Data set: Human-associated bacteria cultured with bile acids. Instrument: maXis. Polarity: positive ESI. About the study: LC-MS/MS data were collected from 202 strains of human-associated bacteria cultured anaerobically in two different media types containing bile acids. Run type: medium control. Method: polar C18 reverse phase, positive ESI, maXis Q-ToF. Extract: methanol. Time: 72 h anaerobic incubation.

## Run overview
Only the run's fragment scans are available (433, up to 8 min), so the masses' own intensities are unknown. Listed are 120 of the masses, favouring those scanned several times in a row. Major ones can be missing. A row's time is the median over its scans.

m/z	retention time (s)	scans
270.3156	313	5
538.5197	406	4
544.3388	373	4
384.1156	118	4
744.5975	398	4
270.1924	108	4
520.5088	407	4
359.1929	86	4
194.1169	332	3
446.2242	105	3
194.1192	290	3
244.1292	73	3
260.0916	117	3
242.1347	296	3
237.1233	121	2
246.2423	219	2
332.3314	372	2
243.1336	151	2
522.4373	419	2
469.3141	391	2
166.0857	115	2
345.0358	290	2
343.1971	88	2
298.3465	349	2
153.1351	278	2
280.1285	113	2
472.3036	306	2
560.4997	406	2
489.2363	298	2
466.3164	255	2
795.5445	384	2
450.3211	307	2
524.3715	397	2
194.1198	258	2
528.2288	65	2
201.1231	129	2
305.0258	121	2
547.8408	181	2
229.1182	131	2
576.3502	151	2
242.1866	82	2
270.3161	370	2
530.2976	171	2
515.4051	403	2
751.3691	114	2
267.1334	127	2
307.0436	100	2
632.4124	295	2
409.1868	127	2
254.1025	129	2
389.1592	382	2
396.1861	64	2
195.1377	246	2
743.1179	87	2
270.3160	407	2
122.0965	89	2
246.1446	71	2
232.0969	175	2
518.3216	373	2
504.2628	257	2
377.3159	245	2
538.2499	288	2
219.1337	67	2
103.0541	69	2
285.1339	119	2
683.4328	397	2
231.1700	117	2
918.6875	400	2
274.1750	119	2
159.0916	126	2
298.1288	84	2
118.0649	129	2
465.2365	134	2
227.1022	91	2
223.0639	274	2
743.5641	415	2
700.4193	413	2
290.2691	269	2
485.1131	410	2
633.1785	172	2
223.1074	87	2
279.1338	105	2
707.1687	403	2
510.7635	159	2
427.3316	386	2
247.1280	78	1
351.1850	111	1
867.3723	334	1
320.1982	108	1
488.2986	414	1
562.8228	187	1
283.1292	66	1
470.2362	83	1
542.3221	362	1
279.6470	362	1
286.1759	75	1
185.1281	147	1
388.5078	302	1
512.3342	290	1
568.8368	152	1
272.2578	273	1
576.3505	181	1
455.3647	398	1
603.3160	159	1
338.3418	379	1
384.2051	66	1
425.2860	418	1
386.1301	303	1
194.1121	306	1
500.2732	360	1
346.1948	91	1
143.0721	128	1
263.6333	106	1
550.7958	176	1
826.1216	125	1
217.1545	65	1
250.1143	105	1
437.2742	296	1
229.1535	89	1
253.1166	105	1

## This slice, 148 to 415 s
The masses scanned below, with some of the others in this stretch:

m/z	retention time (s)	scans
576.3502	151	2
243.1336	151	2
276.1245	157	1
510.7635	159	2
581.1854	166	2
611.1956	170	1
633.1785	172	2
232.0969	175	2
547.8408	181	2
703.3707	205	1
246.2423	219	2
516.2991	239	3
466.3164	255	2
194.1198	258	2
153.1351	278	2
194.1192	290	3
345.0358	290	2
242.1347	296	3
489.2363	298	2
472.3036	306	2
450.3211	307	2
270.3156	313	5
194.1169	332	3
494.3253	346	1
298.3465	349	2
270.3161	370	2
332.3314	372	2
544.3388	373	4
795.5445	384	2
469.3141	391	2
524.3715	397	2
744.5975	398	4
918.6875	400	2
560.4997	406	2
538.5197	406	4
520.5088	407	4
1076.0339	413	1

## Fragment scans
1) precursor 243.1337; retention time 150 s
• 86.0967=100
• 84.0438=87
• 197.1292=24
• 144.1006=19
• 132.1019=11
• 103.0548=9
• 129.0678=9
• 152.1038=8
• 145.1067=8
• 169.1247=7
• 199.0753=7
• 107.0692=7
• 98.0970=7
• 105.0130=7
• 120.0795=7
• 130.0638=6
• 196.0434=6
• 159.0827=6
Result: Likely formula C11H18N2O4 ([M+H]+, ion C11H19N2O4+). Estimated probability 0.75. Likely class: Carboxylic acids and derivatives. This scan alone may not settle the call.
Annotated peaks:
  m/z 197.1292 C10H17N2O2+ (loss of CH2O2)
  m/z 132.1019 C6H14NO2+
  m/z 107.0692 C4H11O3+
  m/z 103.0548 C8H7+
  m/z 98.0970 C6H12N+
  m/z 86.0967 C5H12N+
  m/z 84.0438 C4H6NO+
Ranked candidates for C11H18N2O4 [M+H]+:
  8% Pyroglutamylleucine, CC(C)CC(NC(=O)C1CCC(=O)N1)C(=O)O
  3% PyroglutamylIsoleucine, CCC(C)C(NC(=O)C1CCC(=O)N1)C(=O)O
  89% not listed

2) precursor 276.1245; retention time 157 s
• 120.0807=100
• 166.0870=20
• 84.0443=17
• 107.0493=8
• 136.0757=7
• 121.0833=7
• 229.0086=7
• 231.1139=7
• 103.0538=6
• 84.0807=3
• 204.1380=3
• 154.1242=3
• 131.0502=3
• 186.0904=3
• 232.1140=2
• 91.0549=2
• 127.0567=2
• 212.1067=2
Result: Low-mass fragments fit 136.0757 C8H10NO+, 120.0807 C8H10N+, 107.0493 C7H7O+, 103.0538 C8H7+, 84.0443 C4H6NO+. Possible markers: 120.0807 (phenylalanine immonium), 84.0443 (glutamate or glutamine fragment).

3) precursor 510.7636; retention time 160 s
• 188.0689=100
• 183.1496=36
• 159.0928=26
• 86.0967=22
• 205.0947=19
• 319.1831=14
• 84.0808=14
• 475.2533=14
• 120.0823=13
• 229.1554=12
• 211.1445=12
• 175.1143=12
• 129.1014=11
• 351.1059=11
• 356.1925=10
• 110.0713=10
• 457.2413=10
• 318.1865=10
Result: Low-mass fragments fit 110.0713 C5H8N3+, 86.0967 C5H12N+, 84.0808 C5H10N+. Possible markers: 86.0967 (leucine or isoleucine immonium).

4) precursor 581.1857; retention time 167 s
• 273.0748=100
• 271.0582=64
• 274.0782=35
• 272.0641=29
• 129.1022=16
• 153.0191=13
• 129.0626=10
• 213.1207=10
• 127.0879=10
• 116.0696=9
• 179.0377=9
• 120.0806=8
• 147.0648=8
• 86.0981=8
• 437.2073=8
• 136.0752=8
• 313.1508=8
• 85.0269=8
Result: Low-mass fragments fit 129.1022 C6H13N2O+, 120.0806 C8H10N+.

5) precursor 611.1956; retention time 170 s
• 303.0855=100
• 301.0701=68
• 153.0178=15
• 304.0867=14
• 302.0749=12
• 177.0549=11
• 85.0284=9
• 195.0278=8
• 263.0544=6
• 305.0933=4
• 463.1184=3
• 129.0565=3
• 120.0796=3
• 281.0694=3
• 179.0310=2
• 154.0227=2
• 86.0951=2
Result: [M+H]+ of C28H34O15. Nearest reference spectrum Hesperidin, COc1ccc(C2CC(=O)c3c(O)cc(OC4OC(COC5OC(C)C(O)C(O)C5O)C(O)C(O)C4O)cc3O2)cc1O; the fit is partial, so an isomer is as likely. Could also be Neohesperidin (COc1ccc(C2CC(=O)c3c(O)cc(OC4OC(CO)C(O)C(O)C4OC4OC(C)C(O)C(O)C4O)cc3O2)cc1O). Compound class: Phenylpropanoids and polyketides / Flavonoids.
Annotated peaks:
  m/z 303.0855 C16H15O6+
  m/z 301.0701 C16H13O6+
  m/z 263.0544 C13H11O6+
  m/z 195.0278 C9H7O5+
  m/z 177.0549 C10H9O3+
  m/z 153.0178 C7H5O4+
  m/z 85.0284 C4H5O2+

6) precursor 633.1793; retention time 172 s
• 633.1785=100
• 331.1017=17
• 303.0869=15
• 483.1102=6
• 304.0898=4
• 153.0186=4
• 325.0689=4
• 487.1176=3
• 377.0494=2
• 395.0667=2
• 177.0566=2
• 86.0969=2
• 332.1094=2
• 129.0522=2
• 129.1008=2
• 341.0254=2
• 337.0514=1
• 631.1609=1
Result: Comes out with scan 5, and the two masses fit one molecule, C28H34O15, as [M+H]+ there and [M+Na]+ here. Without that clue: Tentative formulas, best first: C29H28F3N4O9+ 0.13. Low-mass fragments fit 86.0969 C5H12N+.

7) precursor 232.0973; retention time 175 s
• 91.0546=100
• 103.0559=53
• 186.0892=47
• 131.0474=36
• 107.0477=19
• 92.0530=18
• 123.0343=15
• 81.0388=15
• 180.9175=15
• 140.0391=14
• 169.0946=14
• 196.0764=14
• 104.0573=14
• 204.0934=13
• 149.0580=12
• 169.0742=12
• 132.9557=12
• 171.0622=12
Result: Best ion formula, uncertain: C13H14NO3+.

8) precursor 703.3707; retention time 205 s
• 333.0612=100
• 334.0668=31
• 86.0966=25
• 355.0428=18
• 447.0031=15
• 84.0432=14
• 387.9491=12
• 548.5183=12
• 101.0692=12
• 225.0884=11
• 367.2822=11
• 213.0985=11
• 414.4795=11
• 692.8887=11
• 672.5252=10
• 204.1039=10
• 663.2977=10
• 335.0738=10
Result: Low-mass fragments fit 86.0966 C5H12N+. Possible markers: 86.0966 (leucine or isoleucine immonium).

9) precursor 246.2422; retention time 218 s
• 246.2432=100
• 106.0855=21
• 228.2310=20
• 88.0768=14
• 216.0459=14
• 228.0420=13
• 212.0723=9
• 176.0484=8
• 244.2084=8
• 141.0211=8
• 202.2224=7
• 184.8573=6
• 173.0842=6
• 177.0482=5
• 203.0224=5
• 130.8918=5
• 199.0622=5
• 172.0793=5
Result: Best ion formula, uncertain: C14H32NO2+.

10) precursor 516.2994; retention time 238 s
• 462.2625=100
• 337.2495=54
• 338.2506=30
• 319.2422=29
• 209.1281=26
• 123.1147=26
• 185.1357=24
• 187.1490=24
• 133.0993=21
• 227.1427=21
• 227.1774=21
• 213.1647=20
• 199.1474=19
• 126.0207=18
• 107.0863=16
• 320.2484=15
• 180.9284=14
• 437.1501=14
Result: Likely Taurocholic acid, CC(CCC(=O)NCCS(=O)(=O)O)C1CCC2C3C(O)CC4CC(O)CCC4(C)C3CC(O)C12C or a close isomer (C26H45NO7S, [M+H]+).

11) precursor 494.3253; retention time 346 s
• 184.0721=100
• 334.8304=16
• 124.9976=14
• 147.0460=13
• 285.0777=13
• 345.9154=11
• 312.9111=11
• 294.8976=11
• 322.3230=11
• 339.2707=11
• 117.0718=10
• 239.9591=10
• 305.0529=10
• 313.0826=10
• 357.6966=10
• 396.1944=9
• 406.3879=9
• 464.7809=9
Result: Best ion formula, uncertain: C24H49NO7P+.

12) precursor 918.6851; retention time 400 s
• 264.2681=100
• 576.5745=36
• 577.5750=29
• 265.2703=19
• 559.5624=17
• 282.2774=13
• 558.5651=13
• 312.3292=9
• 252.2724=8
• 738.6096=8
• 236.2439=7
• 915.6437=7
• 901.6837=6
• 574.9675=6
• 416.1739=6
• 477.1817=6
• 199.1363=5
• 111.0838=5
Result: [M+H]+ of Hex2Cer 38:1;O2, C50H95NO13.

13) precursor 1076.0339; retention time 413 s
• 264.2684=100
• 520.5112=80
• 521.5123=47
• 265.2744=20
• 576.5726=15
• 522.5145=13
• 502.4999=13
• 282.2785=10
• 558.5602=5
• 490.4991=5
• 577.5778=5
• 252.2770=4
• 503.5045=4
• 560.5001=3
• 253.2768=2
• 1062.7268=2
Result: Composition C68H135N2O6+; not identified further. This ion alone may not settle the call. Some main peaks are unassigned, so the spectrum may be mixed.

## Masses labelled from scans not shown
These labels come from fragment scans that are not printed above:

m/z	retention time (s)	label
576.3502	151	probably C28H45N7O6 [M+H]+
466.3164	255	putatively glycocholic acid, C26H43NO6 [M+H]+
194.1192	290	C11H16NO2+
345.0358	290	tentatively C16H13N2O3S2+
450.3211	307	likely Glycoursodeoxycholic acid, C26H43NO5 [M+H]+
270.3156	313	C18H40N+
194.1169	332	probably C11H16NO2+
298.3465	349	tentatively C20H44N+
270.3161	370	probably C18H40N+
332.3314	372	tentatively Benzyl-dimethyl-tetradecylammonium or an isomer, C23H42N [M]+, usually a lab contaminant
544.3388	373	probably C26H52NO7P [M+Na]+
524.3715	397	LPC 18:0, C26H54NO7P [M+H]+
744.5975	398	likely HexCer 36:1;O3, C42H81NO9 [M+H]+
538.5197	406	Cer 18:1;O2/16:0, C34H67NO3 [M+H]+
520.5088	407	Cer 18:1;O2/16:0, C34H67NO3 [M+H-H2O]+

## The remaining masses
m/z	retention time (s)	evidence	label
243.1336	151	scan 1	probably C11H18N2O4 [M+H]+
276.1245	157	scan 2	unknown
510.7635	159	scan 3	unknown
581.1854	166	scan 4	unknown
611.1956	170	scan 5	tentatively Hesperidin or an isomer, C28H34O15 [M+H]+
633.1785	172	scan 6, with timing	probably [M+Na]+ of the molecule that gives 611.1956 (tentatively Hesperidin or an isomer)
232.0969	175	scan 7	tentatively C13H14NO3+
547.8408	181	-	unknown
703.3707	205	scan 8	unknown
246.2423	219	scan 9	tentatively C14H32NO2+
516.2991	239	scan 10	likely Taurocholic acid or an isomer, C26H45NO7S [M+H]+
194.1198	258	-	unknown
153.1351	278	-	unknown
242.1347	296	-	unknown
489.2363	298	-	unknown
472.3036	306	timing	probably [M+Na]+ of the molecule that gives 450.3211 (likely Glycoursodeoxycholic acid)
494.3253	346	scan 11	tentatively C24H49NO7P+
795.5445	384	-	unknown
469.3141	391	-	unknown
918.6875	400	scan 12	likely Hex2Cer 38:1;O2, C50H95NO13 [M+H]+
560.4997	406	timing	probably [M+Na]+ of the molecule that gives 538.5197 (Cer 18:1;O2/16:0)
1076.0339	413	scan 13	probably C68H135N2O6+ (the spectrum may be mixed)

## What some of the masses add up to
- At 170 s, 2 masses probably come from one molecule, tentatively Hesperidin or an isomer (C28H34O15): 611.1956 [M+H]+ and 633.1785 [M+Na]+.
- At 307 s, 2 masses probably come from one molecule, likely Glycoursodeoxycholic acid (C26H43NO5): 450.3211 [M+H]+ and 472.3036 [M+Na]+.
- At 406 s, 2 masses probably come from one molecule, Cer 18:1;O2/16:0 (C34H67NO3): 538.5197 [M+H]+ and 560.4997 [M+Na]+.